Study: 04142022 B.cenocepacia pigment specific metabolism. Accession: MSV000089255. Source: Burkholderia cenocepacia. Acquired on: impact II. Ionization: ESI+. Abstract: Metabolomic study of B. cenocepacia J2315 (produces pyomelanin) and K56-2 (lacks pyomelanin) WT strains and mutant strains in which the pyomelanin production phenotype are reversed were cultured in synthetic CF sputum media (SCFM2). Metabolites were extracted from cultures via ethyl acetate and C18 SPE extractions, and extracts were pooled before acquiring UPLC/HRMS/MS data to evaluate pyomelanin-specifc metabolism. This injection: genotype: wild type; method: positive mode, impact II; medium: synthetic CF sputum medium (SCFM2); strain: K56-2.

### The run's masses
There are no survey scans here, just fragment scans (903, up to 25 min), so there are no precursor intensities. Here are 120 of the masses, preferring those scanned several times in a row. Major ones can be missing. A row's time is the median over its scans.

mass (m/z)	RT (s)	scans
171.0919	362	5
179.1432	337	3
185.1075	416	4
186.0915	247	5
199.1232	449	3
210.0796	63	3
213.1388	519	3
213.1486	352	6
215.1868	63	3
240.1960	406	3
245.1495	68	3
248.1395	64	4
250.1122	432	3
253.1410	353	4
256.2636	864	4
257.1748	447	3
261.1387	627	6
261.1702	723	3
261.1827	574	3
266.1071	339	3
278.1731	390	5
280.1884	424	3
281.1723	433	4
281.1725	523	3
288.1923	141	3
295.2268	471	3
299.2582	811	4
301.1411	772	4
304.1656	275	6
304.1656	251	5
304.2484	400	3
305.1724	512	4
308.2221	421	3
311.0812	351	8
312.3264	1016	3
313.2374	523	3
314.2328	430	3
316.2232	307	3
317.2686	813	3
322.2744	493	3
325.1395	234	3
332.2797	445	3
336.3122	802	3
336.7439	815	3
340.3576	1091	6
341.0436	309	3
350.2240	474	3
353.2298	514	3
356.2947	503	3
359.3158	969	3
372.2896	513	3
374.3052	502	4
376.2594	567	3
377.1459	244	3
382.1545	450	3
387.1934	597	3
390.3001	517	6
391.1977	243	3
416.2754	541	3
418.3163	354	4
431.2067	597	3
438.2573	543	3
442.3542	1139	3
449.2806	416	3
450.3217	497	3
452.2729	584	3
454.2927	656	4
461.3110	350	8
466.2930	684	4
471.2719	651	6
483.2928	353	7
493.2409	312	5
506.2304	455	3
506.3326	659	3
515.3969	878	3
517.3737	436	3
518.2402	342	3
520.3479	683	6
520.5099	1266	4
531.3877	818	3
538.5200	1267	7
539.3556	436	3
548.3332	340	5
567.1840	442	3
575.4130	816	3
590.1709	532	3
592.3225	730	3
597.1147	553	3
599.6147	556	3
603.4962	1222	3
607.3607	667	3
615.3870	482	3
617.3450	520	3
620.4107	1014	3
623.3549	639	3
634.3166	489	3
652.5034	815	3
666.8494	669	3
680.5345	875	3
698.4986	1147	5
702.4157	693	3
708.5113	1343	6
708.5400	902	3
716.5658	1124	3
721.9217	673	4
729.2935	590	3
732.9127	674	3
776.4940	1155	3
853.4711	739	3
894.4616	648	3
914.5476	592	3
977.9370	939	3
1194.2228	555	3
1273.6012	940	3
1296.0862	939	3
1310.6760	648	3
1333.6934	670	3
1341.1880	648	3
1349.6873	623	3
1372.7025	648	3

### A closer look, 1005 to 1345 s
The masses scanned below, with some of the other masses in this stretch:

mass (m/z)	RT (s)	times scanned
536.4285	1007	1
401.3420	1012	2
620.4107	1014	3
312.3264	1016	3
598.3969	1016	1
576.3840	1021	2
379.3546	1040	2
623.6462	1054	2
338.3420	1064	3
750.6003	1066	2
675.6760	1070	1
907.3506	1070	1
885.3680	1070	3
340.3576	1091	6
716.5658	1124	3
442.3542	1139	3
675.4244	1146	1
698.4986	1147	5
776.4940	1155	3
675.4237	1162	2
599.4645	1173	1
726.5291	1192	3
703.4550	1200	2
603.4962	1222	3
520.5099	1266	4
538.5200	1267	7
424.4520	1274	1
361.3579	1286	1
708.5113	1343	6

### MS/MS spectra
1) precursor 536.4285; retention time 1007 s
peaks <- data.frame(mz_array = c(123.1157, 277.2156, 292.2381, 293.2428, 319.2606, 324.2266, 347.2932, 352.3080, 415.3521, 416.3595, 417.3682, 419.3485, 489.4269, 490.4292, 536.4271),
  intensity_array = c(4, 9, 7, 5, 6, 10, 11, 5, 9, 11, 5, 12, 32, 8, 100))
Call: Ion formula probably C30H59NNaO5+. Another ion of the same compound would help confirm this.

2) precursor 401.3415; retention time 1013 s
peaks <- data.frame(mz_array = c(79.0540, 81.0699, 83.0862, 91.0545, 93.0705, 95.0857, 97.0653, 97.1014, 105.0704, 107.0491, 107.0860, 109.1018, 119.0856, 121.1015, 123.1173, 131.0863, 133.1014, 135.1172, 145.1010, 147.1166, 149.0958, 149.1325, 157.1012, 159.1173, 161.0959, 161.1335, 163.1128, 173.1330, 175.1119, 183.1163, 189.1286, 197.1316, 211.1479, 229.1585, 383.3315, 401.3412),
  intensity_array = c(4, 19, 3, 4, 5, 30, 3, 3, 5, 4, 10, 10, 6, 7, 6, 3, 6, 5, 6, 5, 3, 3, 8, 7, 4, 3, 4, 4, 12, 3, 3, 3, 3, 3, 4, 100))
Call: Tentatively 7-Oxocholesterol, CC(C)CCCC(C)C1CCC2C3C(=O)C=C4CC(O)CCC4(C)C3CCC12C (C27H44O2, [M+H]+). Confidence 0.59. Class: Steroids and steroid derivatives.
Structure candidates for C27H44O2 [M+H]+, most likely first:
0.59 7-Oxocholesterol, CC(C)CCCC(C)C1CCC2C3C(=O)C=C4CC(O)CCC4(C)C3CCC12C
0.41 something else
Peak formulas, by exact mass:
m/z 79.0540 C6H7+
m/z 81.0699 C6H9+
m/z 83.0862 C6H11+
m/z 91.0545 C7H7+
m/z 93.0705 C7H9+
m/z 95.0857 C7H11+
m/z 97.0653 C6H9O+
m/z 97.1014 C7H13+
m/z 105.0704 C8H9+
m/z 107.0491 C7H7O+
m/z 107.0860 C8H11+
m/z 109.1018 C8H13+
m/z 119.0856 C9H11+
m/z 121.1015 C9H13+
m/z 123.1173 C9H15+
m/z 131.0863 C10H11+
m/z 133.1014 C10H13+
m/z 135.1172 C10H15+
m/z 145.1010 C11H13+
m/z 147.1166 C11H15+
m/z 149.0958 C10H13O+
m/z 149.1325 C11H17+
m/z 157.1012 C12H13+
m/z 159.1173 C12H15+
m/z 161.0959 C11H13O+
m/z 161.1335 C12H17+
m/z 163.1128 C11H15O+
m/z 173.1330 C13H17+
m/z 175.1119 C12H15O+
m/z 183.1163 C14H15+
m/z 211.1479 C16H19+
m/z 229.1585 C16H21O+ (loss of C11H24O)
m/z 383.3315 C27H43O+ (loss of H2O)
m/z 401.3412 C27H45O2+ precursor

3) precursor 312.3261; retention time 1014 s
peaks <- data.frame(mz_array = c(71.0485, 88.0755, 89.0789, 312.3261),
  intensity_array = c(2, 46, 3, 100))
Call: C20H42NO+; most likely C20H41NO as [M+H]+. No structure assigned. Confidence 0.74.
Structure candidates for C20H41NO [M+H]+, most likely first:
0.11 4-hexadecylmorpholine, CCCCCCCCCCCCCCCCN1CCOCC1
0.89 something else
Peak formulas, by exact mass:
m/z 71.0485 C4H7O+
m/z 88.0755 C4H10NO+
m/z 312.3261 C20H42NO+ precursor

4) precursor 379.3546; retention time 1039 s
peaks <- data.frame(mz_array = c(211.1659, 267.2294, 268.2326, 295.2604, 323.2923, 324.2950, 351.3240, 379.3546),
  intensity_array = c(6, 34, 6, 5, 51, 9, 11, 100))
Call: C21H43N6+; most likely C21H42N6 as [M+H]+. No structure assigned. Confidence 0.86.
Structure candidates for C21H42N6 [M+H]+, most likely first:
0.17 CCCCN(CC)c1nc(N(CC)CC)nc(N(CCCC)CCCC)n1 (in silico)
0.07 CCCCN(CCCC)c1nc(N(CC)CC)nc(N(CCC)CCC)n1
0.76 something else
Peak formulas, by exact mass:
m/z 211.1659 C9H19N6+ (loss of C12H24)
m/z 267.2294 C13H27N6+ (loss of C8H16)
m/z 295.2604 C15H31N6+ (loss of C6H12)
m/z 323.2923 C17H35N6+ (loss of C4H8)
m/z 351.3240 C19H39N6+ (loss of C2H4)
m/z 379.3546 C21H43N6+ precursor

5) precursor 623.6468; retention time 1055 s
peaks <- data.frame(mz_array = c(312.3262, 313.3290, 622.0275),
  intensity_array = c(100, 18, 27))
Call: Ion formula probably C40H83N2O2+. Confidence 0.79.
Peak formulas, by exact mass:
m/z 312.3262 C20H42NO+

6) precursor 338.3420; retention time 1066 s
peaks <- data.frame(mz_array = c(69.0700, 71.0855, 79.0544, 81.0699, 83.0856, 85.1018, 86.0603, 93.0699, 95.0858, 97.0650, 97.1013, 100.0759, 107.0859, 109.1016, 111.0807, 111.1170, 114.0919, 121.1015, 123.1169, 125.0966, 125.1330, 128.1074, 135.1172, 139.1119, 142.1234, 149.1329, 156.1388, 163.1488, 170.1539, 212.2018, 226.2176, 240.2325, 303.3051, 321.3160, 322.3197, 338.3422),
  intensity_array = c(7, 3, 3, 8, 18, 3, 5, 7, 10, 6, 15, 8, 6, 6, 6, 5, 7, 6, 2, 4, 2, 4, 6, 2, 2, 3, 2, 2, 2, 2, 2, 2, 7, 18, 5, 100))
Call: C22H44NO+; most likely C22H43NO as [M+H]+. No structure assigned. Confidence 0.96. Class: Fatty Acyls.
Peak formulas, by exact mass:
m/z 69.0700 C5H9+
m/z 71.0855 C5H11+
m/z 79.0544 C6H7+
m/z 81.0699 C6H9+
m/z 83.0856 C6H11+
m/z 85.1018 C6H13+
m/z 86.0603 C4H8NO+
m/z 93.0699 C7H9+
m/z 95.0858 C7H11+
m/z 97.0650 C6H9O+
m/z 97.1013 C7H13+
m/z 100.0759 C5H10NO+
m/z 107.0859 C8H11+
m/z 109.1016 C8H13+
m/z 111.0807 C7H11O+
m/z 111.1170 C8H15+
m/z 114.0919 C6H12NO+
m/z 121.1015 C9H13+
m/z 123.1169 C9H15+
m/z 125.0966 C8H13O+
m/z 125.1330 C9H17+
m/z 128.1074 C7H14NO+
m/z 135.1172 C10H15+
m/z 139.1119 C9H15O+ (loss of C13H29N)
m/z 142.1234 C8H16NO+ (loss of C14H28)
m/z 149.1329 C11H17+
m/z 156.1388 C9H18NO+ (loss of C13H26)
m/z 163.1488 C12H19+
m/z 170.1539 C10H20NO+ (loss of C12H24)
m/z 212.2018 C13H26NO+ (loss of C9H18)
m/z 226.2176 C14H28NO+ (loss of C8H16)
m/z 240.2325 C15H30NO+ (loss of C7H14)
m/z 303.3051 C22H39+ (loss of H2O + NH3)
m/z 321.3160 C22H41O+ (loss of NH3)
m/z 338.3422 C22H44NO+ precursor

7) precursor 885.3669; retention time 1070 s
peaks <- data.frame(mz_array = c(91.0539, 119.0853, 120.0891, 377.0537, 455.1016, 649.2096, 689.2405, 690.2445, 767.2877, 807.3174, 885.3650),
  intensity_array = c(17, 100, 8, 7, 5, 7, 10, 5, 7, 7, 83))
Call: Fragments with one fitting formula: 119.0853 C9H11+, 91.0539 C7H7+. Commonly read as 91.0539 (benzyl or tropylium), though other structures fit.

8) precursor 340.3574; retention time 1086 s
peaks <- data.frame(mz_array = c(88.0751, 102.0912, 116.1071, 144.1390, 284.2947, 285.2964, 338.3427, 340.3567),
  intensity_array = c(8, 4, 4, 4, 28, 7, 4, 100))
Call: C22H46NO+; most likely C22H45NO as [M+H]+. No structure assigned. Confidence 0.98. Class: Fatty Acyls.
Structure candidates for C22H45NO [M+H]+, most likely first:
0.23 N-butyloctadecanamide, CCCCCCCCCCCCCCCCCC(=O)NCCCC
0.77 something else
Peak formulas, by exact mass:
m/z 88.0751 C4H10NO+
m/z 102.0912 C5H12NO+
m/z 116.1071 C6H14NO+
m/z 144.1390 C8H18NO+ (loss of C14H28)
m/z 284.2947 C18H38NO+ (loss of C4H8)
m/z 340.3567 C22H46NO+ precursor

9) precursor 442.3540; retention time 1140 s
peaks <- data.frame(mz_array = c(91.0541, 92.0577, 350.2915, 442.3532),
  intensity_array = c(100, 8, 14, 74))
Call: Fragments with one fitting formula: 91.0541 C7H7+. Commonly read as 91.0541 (benzyl or tropylium), though other structures fit. Formula candidates: C25H48NO5+, score 0.17.

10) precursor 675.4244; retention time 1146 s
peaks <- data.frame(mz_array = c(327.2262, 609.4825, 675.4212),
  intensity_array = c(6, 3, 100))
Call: Ion formula probably C40H60NaO7+. Another ion of the same compound would help confirm this.

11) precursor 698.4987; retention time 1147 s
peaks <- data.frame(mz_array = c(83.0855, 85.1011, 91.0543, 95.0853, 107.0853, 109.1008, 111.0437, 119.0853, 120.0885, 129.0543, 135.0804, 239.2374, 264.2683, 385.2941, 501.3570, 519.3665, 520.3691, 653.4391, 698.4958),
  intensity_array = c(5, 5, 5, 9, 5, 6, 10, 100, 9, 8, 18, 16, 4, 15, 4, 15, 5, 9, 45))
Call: Fragments with one fitting formula: 135.0804 C9H11O+, 129.0543 C6H9O3+, 119.0853 C9H11+, 111.0437 C6H7O2+, 109.1008 C8H13+, 95.0853 C7H11+, 85.1011 C6H13+, 83.0855 C6H11+.

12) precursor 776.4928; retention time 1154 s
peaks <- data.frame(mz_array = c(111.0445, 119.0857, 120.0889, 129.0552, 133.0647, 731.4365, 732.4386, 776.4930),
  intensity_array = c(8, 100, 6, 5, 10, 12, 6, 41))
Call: Precursor loses C2H7N to 731.4365. Fragments with one fitting formula: 119.0857 C9H11+, 111.0445 C6H7O2+.

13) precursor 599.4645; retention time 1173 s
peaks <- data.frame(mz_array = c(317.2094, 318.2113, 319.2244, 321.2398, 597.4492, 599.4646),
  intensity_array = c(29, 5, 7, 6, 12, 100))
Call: Ion formula probably C36H64NaO5+. Confidence 0.90.
Peak formulas, by exact mass:
m/z 317.2094 C18H30NaO3+
m/z 319.2244 C18H32NaO3+
m/z 321.2398 C18H34NaO3+
m/z 599.4646 C36H64NaO5+ precursor

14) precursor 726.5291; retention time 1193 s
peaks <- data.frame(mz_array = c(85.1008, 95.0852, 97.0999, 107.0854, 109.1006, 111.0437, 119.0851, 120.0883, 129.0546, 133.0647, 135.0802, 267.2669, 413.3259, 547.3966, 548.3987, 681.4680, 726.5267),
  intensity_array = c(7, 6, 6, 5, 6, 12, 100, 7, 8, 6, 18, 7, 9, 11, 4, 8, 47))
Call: Fragments with one fitting formula: 135.0802 C9H11O+, 129.0546 C6H9O3+, 119.0851 C9H11+, 111.0437 C6H7O2+, 107.0854 C8H11+, 95.0852 C7H11+, 85.1008 C6H13+.

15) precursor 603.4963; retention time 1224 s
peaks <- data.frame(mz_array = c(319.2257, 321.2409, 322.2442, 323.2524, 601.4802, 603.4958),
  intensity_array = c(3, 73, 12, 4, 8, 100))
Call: C36H68NaO5+; most likely C36H68O5 as [M+Na]+. No structure assigned. Confidence 0.86.
Structure candidates for C36H68O5 [M+Na]+, most likely first:
0.25 12-[(Z,12R)-12-hydroxyoctadec-9-enoyl]oxyoctadecanoic acid, CCCCCCC(O)CC=CCCCCCCCC(=O)OC(CCCCCC)CCCCCCCCCCC(=O)O
0.07 [(Z,12R)-12-hydroxyoctadec-9-enoyl] 12-hydroxyoctadecanoate, CCCCCCC(O)CC=CCCCCCCCC(=O)OC(=O)CCCCCCCCCCC(O)CCCCCC
0.68 something else
Peak formulas, by exact mass:
m/z 319.2257 C18H32NaO3+
m/z 321.2409 C18H34NaO3+
m/z 603.4958 C36H68NaO5+ precursor

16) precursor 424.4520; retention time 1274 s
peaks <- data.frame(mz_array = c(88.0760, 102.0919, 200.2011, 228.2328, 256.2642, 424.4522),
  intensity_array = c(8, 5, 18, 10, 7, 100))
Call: [M+H]+ of C28H57NO; a weak lead is N-hexadecyldodecanamide, CCCCCCCCCCCCCCCCNC(=O)CCCCCCCCCCC or something close to it. Confidence 0.51. Class: Fatty Acyls.
Structure candidates for C28H57NO [M+H]+, most likely first:
0.40 N-hexadecyldodecanamide, CCCCCCCCCCCCCCCCNC(=O)CCCCCCCCCCC
0.25 N-dodecylhexadecanamide, CCCCCCCCCCCCCCCC(=O)NCCCCCCCCCCCC
0.22 N-tetradecyltetradecanamide, CCCCCCCCCCCCCCNC(=O)CCCCCCCCCCCCC
0.13 something else
Peak formulas, by exact mass:
m/z 88.0760 C4H10NO+
m/z 102.0919 C5H12NO+
m/z 200.2011 C12H26NO+
m/z 228.2328 C14H30NO+ (loss of C14H28)
m/z 256.2642 C16H34NO+ (loss of C12H24)
m/z 424.4522 C28H58NO+ precursor

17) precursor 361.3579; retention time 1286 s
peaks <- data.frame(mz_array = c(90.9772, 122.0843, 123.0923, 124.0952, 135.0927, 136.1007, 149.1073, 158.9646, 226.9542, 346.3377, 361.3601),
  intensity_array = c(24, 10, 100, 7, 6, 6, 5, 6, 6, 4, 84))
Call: Fragments with one fitting formula: 149.1073 C9H13N2+, 123.0923 C7H11N2+. Formula candidates: C24H45N2+, score 0.40.

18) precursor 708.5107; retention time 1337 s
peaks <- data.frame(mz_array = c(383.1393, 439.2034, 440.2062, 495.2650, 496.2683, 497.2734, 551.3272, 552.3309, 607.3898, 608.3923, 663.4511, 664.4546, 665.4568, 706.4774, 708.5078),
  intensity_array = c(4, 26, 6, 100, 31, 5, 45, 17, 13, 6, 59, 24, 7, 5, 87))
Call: Formula candidates: C46H66N3O3+, score 0.22.

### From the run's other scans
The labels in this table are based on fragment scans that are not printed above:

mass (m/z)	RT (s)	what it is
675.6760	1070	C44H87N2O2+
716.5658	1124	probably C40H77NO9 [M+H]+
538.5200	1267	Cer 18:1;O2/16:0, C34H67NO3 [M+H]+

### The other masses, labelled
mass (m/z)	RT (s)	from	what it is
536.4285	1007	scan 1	tentatively C30H59NNaO5+
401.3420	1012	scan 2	tentatively 7-Oxocholesterol, C27H44O2 [M+H]+
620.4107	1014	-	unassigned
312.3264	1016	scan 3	probably C20H41NO [M+H]+
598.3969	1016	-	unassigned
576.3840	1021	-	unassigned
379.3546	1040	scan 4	probably C21H42N6 [M+H]+
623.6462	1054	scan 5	tentatively C40H83N2O2+
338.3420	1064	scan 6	probably C22H43NO [M+H]+
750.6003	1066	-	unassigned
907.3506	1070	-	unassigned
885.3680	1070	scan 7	unassigned
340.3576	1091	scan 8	probably C22H45NO [M+H]+
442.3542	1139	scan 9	unassigned
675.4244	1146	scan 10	tentatively C40H60NaO7+
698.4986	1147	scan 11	unassigned
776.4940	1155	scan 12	unassigned
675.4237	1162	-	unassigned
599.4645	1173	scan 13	tentatively C36H64NaO5+
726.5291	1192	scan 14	unassigned
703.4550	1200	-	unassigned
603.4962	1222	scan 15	probably C36H68O5 [M+Na]+
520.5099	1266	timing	probably [M+H-H2O]+ of the molecule that gives 538.5200 (Cer 18:1;O2/16:0)
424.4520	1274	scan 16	tentatively N-hexadecyldodecanamide or an isomer, C28H57NO [M+H]+
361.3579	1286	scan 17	unassigned
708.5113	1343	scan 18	unassigned

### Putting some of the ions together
- At 1267 s, 2 masses probably come from one molecule, Cer 18:1;O2/16:0 (C34H67NO3): 538.5200 [M+H]+ and 520.5099 [M+H-H2O]+.